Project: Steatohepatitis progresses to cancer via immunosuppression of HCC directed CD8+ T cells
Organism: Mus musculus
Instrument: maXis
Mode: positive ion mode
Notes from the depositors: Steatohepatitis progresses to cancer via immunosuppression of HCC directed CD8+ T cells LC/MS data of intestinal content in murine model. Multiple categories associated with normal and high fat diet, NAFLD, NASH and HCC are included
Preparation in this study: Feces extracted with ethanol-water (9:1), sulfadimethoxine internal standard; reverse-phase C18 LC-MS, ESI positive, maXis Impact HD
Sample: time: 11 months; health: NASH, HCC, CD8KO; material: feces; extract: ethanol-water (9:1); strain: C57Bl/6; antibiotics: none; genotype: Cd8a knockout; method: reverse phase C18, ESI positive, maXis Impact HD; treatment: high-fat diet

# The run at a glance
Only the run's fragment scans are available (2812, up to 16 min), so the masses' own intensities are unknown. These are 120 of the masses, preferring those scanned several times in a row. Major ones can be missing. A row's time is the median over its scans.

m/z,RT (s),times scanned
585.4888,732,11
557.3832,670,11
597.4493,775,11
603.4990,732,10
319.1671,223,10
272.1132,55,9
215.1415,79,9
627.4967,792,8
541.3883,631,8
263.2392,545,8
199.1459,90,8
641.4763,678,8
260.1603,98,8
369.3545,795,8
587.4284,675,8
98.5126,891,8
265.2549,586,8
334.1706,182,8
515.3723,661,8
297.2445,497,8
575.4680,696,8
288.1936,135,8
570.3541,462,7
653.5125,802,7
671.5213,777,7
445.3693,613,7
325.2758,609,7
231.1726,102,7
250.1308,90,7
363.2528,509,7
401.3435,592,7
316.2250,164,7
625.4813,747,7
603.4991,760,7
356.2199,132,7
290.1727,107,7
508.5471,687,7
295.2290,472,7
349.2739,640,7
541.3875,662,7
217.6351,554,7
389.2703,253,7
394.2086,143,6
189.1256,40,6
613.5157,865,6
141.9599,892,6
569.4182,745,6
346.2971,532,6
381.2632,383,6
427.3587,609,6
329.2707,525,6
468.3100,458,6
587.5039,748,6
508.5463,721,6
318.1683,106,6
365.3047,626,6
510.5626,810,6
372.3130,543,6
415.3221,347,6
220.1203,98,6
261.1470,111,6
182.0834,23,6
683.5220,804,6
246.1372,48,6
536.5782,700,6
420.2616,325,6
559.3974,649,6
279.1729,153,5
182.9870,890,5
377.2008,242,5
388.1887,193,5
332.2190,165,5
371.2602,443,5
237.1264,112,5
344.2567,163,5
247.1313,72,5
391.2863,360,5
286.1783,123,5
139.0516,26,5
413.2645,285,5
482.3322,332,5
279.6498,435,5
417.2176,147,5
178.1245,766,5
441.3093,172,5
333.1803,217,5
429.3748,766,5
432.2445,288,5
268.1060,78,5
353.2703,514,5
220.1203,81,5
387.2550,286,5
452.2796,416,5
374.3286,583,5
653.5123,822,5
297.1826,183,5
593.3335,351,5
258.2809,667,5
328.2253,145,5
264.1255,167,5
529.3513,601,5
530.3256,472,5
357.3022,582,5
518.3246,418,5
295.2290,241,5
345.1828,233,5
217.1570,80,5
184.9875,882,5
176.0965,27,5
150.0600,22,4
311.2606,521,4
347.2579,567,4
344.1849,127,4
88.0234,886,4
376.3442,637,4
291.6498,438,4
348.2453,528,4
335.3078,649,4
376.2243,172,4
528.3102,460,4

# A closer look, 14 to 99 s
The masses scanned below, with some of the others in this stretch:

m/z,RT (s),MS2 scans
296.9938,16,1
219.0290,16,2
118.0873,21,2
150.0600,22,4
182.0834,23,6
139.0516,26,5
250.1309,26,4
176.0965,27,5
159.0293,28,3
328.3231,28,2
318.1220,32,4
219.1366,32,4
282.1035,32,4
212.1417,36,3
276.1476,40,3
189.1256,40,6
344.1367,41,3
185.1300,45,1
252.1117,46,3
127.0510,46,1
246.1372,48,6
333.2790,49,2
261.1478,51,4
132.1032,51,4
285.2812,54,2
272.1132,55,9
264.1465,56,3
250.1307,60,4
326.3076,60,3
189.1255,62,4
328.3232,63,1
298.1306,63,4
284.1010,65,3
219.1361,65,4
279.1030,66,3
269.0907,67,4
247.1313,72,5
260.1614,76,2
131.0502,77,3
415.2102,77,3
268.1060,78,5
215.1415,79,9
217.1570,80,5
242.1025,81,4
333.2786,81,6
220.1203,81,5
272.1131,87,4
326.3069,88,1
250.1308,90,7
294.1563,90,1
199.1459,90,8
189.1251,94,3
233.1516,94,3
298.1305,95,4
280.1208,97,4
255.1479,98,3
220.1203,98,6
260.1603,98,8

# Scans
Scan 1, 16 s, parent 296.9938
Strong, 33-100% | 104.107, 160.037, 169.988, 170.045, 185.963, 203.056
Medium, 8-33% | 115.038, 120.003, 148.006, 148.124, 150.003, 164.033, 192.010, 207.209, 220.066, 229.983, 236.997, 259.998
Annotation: No formula scored well. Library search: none.

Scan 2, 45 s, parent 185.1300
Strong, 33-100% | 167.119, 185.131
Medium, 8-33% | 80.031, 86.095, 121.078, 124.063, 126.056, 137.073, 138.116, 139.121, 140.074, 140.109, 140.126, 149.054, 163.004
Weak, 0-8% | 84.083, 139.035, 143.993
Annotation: Ion C9H17N2O2+, likely [M+H]+ of C9H16N2O2; structure open.
Peaks:
  84.083: C5H10N+ (loss of C4H7NO2)
  121.078: C7H9N2+
  126.056: C6H8NO2+ (loss of C3H9N)
  137.073: C7H9N2O+
  140.109: C8H14NO+ (loss of CH3NO)
  167.119: C9H15N2O+ (loss of H2O)
  185.131: C9H17N2O2+ precursor

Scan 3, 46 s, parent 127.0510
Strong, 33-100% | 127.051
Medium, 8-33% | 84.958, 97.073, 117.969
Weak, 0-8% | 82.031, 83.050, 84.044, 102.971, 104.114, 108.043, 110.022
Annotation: Best ion formula, uncertain: C5H7N2O2+.

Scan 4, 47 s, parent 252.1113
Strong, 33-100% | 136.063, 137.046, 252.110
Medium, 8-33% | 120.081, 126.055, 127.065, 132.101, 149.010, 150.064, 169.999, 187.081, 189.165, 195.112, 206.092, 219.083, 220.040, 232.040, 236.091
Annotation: Ion C10H14N5O3+, likely [M+H]+ of C10H13N5O3; structure open. This scan alone may not settle the call.
Peaks:
  120.081: C8H10N+ (loss of C2H4N4O3)
  136.063: C5H6N5+ (loss of C5H8O3)
  137.046: C5H5N4O+ (loss of C5H9NO2)
  252.110: C10H14N5O3+ precursor
Possible structures for C10H13N5O3 [M+H]+ (probability):
  cordycepin, Nc1ncnc2c1ncn2C1OC(CO)CC1O 24%
  Deoxyadenosine, Nc1ncnc2c1ncn2C1CC(O)C(CO)O1 5%
  5'-deoxyadenosine, CC1OC(n2cnc3c(N)ncnc32)C(O)C1O 4%
  Oxetanocin A, Nc1ncnc2c1ncn2C1OC(CO)C1CO 3%
  none of these 64%

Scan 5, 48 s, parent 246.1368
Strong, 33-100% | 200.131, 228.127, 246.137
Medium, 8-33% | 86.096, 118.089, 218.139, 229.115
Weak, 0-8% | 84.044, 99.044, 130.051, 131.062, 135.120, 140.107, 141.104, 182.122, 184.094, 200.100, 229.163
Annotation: Best ion formula, uncertain: C11H20NO5+.
Peaks:
  84.044: C4H6NO+ (loss of C7H14O4)
  86.096: C5H12N+ (loss of C6H8O5)
  99.044: C5H7O2+ (loss of C6H13NO3)
  118.089: C5H12NO2+ (loss of C6H8O3)
  130.051: C5H8NO3+ (loss of C6H12O2)
  135.120: C10H15+ (loss of CH5NO5)
  140.107: C8H14NO+ (loss of C3H6O4)
  200.131: C10H18NO3+ (loss of CH2O2)
  218.139: C10H20NO4+ (loss of CO)
  228.127: C11H18NO4+ (loss of H2O)
  246.137: C11H20NO5+ precursor

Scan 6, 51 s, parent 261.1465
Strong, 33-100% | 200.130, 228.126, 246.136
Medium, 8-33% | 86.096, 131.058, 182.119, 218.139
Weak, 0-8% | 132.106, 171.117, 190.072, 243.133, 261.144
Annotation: Ion C11H21N2O5+, likely [M+H]+ of C11H20N2O5; structure open.

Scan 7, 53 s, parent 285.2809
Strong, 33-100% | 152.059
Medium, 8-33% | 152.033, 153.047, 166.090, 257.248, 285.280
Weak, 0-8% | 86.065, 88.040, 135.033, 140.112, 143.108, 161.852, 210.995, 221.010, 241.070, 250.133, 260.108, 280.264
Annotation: Best ion formula, uncertain: C18H37O2+. Much of the strong signal is not assigned to this ion.

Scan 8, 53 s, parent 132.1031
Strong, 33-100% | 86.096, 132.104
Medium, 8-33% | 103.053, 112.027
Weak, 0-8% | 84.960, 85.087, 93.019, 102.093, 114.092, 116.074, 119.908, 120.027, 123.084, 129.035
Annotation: [M+H]+ of C6H13NO2; a weak lead is Leucine, CC(C)CC(N)C(=O)O or something close to it. Likely class: Carboxylic acids and derivatives.
Peaks:
  86.096: C5H12N+ (loss of CH2O2)
  102.093: C5H12NO+ (loss of CH2O)
  114.092: C6H12NO+ (loss of H2O)
  132.104: C6H14NO2+ precursor
Possible structures for C6H13NO2 [M+H]+ (probability):
  Leucine, CC(C)CC(N)C(=O)O 28%
  Isoleucine, CCC(C)C(N)C(=O)O 5%
  none of these 67%

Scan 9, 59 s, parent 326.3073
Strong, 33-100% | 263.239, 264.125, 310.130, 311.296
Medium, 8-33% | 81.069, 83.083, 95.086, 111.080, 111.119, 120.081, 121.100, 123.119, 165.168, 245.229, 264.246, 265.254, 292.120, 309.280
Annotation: Best ion formula, uncertain: C20H40NO2+.

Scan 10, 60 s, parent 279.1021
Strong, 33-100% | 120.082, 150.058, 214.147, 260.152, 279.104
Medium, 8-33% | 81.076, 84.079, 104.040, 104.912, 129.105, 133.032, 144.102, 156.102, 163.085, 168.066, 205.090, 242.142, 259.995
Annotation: Ion formula C10H19N2O5S+; adduct and structure open. This scan alone may not settle the call.

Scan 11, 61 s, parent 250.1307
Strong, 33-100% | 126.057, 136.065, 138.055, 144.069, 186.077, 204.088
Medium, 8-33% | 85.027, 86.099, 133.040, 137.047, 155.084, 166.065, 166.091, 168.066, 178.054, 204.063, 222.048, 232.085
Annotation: [M+H]+ of C10H19NO6; best candidate, uncertain: CCOC1OC(CO)C(O)C(O)C1NC(C)=O. Likely class: Organooxygen compounds.
Peaks:
  85.027: C4H5O2+ (loss of C6H15NO4)
  86.099: C5H12N+ (loss of C5H8O6)
  126.057: C6H8NO2+
  137.047: C4H9O5+ (loss of C6H11NO)
  138.055: C7H8NO2+
  168.066: C8H10NO3+
  186.077: C8H12NO4+
  204.088: C8H14NO5+ (loss of C2H6O)
Possible structures for C10H19NO6 [M+H]+ (probability):
  CCOC1OC(CO)C(O)C(O)C1NC(C)=O 60%
  COC1OC(CO)C(O)C(OC)C1NC(C)=O 4%
  none of these 36%

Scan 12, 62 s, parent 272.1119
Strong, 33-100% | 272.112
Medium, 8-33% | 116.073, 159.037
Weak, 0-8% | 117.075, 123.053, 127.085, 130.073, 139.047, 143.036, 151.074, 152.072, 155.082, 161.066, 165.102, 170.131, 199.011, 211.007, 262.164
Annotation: Ion formula C10H19NNaO6+; adduct and structure open. Another ion of the same compound would help confirm this.

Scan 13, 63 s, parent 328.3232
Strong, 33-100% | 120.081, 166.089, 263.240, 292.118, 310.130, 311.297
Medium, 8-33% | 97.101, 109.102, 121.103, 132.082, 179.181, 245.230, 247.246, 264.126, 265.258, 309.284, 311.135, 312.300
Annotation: Ion C20H42NO2+, likely [M+NH4]+ of C20H38O2; structure open. Much of the strong signal is not assigned to this ion.

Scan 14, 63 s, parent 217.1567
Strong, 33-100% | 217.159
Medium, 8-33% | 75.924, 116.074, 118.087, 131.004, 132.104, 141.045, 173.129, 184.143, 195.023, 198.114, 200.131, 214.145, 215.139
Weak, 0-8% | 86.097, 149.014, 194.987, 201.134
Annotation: Precursor loses NH3 to 200.131. Low-mass fragments fit 118.087 C5H12NO2+, 86.097 C5H12N+. Possible markers: 86.097 (leucine or isoleucine immonium). No formula scored well. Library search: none.

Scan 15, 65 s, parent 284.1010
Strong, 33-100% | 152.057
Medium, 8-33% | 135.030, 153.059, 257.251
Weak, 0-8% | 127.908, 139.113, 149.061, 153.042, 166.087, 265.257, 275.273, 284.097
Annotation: Ion C10H14N5O5+, likely [M+H]+ of C10H13N5O5; structure open. Likely class: Purine nucleosides.
Peaks:
  152.057: C5H6N5O+ (loss of C5H8O4)
  153.042: C5H5N4O2+ (loss of C5H9NO3)

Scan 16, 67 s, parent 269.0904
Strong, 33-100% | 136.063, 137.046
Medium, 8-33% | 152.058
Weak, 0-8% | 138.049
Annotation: Likely Inosine, O=c1nc[nH]c2c1ncn2C1OC(CO)C(O)C1O (C10H12N4O5, [M+H]+).
Peaks:
  136.063: C4H10NO4+ (loss of C6H3N3O)
  137.046: C5H5N4O+ (piece *n1cnc2c(=O)nc[nH]c21)
  152.058: C4H10NO5+ (loss of C6H3N3)
Possible structures for C10H12N4O5 [M+H]+ (probability):
  Inosine, O=c1nc[nH]c2c1ncn2C1OC(CO)C(O)C1O 86%
  none of these 14%

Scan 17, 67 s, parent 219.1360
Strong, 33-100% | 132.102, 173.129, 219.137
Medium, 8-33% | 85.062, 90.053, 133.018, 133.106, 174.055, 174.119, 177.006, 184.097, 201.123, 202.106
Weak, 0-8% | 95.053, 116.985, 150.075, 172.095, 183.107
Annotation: Best ion formula, uncertain: C9H19N2O4+.

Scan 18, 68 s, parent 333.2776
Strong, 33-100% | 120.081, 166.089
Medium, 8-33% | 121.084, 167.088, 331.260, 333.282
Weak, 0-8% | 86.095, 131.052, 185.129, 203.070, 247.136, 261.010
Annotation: Formula candidates: C17H37N2O4+, score 0.18. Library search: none.

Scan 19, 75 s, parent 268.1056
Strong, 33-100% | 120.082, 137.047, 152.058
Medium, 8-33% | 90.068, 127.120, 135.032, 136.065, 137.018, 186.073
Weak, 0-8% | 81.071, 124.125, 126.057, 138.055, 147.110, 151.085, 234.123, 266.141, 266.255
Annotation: Ion C10H14N5O4+, likely [M+H]+ of C10H13N5O4; structure open. Likely class: Purine nucleosides.
Peaks:
  81.071: C6H9+ (loss of C4H5N5O4)
  120.082: C8H10N+ (loss of C2H4N4O4)
  126.057: C6H8NO2+ (loss of C4H6N4O2)
  135.032: C5H3N4O+ (loss of C5H11NO3)
  137.047: C5H5N4O+ (loss of C5H9NO3)
  138.055: C7H8NO2+ (loss of C3H6N4O2)
  152.058: C5H6N5O+ (loss of C5H8O3)
Possible structures for C10H13N5O4 [M+H]+ (probability):
  5'-Deoxyguanosine, CC1OC(n2cnc3c(=O)[nH]c(N)nc32)C(O)C1O 14%
  Nc1nc(=O)c2ncn(C3OC(CO)CC3O)c2[nH]1 12%
  2'-Deoxyguanosine, N=c1nc(O)c2ncn(C3CC(O)C(CO)O3)c2[nH]1 9%
  Oxetanocin G, N=c1nc(O)c2ncn(C3OC(CO)C3CO)c2[nH]1 7%
  CC1OC(CO)OC1n1cnc2c(=O)[nH]c(N)nc21 3%
  none of these 55%

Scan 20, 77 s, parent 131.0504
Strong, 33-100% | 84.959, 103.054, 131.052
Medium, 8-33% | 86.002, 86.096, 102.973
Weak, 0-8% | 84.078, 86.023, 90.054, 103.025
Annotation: No formula scored well. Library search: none.

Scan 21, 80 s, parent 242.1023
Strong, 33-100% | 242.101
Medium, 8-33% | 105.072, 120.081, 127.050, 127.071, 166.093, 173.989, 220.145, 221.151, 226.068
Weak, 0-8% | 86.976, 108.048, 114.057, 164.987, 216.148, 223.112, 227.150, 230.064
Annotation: Ion formula C9H17NNaO5+; adduct and structure open. Another ion of the same compound would help confirm this.

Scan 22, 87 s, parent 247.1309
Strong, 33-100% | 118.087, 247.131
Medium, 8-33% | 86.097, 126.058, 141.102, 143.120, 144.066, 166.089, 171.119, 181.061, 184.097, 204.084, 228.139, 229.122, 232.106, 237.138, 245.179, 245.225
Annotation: [M+H]+ of C10H18N2O5; a weak lead is aspartylleucine, CC(C)CC(NC(=O)C(N)CC(=O)O)C(=O)O or something close to it. Likely class: Carboxylic acids and derivatives. This scan alone may not settle the call.
Peaks:
  86.097: C5H12N+ (loss of C5H7NO5)
  118.087: C5H12NO2+ (loss of C5H7NO3)
  141.102: C7H13N2O+ (loss of C3H6O4)
  143.120: C7H15N2O+ (loss of C3H4O4)
  144.066: C6H10NO3+ (loss of C4H9NO2)
  166.089: C9H12NO2+
  181.061: C8H9N2O3+
  184.097: C9H14NO3+ (loss of CH5NO2)
  229.122: C10H17N2O4+ (loss of H2O)
  247.131: C10H19N2O5+ precursor

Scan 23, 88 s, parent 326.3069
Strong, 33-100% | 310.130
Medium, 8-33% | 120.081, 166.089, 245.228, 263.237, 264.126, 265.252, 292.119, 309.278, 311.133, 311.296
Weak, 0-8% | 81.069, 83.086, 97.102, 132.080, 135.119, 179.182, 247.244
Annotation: Best ion formula, uncertain: C20H40NO2+. Much of the strong signal is not assigned to this ion.

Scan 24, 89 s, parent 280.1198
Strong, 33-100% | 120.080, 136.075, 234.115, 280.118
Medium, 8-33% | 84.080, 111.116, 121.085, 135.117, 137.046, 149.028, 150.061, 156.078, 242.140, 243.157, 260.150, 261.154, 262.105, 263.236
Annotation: Best ion formula, uncertain: C14H18NO5+.

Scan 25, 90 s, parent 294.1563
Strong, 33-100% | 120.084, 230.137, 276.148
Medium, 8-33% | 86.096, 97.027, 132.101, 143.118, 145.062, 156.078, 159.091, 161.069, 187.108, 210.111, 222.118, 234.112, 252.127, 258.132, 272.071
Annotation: Precursor loses H2O to 276.148, C6H10O5 to 132.101. Low-mass fragments fit 86.096 C5H12N+. Possible markers: 86.096 (leucine or isoleucine immonium). No formula scored well. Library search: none.

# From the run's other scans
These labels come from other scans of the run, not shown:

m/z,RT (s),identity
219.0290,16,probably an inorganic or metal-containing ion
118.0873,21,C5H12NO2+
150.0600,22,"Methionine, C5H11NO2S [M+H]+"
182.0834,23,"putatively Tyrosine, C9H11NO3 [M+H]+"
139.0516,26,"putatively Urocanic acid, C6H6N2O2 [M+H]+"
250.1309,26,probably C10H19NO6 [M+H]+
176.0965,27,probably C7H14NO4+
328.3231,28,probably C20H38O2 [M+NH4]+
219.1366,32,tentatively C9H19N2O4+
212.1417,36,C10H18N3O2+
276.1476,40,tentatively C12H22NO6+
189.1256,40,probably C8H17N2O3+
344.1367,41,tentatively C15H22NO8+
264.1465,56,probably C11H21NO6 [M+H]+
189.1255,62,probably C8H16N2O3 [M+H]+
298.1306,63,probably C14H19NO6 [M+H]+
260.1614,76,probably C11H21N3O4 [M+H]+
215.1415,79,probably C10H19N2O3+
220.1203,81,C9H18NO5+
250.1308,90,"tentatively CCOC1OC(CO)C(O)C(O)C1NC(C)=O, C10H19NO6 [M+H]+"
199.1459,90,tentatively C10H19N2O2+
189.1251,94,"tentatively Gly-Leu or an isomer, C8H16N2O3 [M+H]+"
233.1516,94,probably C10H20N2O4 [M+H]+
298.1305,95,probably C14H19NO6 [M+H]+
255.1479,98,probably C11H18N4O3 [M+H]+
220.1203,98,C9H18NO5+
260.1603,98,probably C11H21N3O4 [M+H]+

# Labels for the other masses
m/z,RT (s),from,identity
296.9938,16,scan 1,unknown
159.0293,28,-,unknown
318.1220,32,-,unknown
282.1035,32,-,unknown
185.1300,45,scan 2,probably C9H16N2O2 [M+H]+
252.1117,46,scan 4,probably C10H13N5O3 [M+H]+
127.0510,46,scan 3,tentatively C5H7N2O2+
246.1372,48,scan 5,tentatively C11H20NO5+
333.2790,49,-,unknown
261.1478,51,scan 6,probably C11H20N2O5 [M+H]+
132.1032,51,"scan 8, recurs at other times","tentatively Leucine or an isomer, C6H13NO2 [M+H]+ (perhaps background, or a peak's tail)"
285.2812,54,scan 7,tentatively C18H37O2+ (the spectrum may be mixed)
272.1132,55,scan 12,probably C10H19NNaO6+
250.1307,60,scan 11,"tentatively CCOC1OC(CO)C(O)C(O)C1NC(C)=O, C10H19NO6 [M+H]+"
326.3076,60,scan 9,tentatively C20H40NO2+
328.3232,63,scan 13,probably C20H38O2 [M+NH4]+ (the spectrum may be mixed)
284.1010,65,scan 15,probably C10H13N5O5 [M+H]+
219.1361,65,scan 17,tentatively C9H19N2O4+
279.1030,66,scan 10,probably C10H19N2O5S+
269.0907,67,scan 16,"likely Inosine, C10H12N4O5 [M+H]+"
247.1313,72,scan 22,"tentatively aspartylleucine or an isomer, C10H18N2O5 [M+H]+"
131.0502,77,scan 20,unknown
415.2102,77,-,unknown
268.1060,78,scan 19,probably C10H13N5O4 [M+H]+
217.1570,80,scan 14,unknown
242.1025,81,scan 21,probably C9H17NNaO5+
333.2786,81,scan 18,unknown
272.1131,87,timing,probably [M+Na]+ of the molecule that gives 250.1308 (tentatively CCOC1OC(CO)C(O)C(O)C1NC(C)=O)
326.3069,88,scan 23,tentatively C20H40NO2+ (the spectrum may be mixed)
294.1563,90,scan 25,unknown
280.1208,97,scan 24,tentatively C14H18NO5+

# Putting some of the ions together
- At 90 s, 2 masses probably come from one molecule, tentatively CCOC1OC(CO)C(O)C(O)C1NC(C)=O (C10H19NO6): 250.1308 [M+H]+ and 272.1131 [M+Na]+.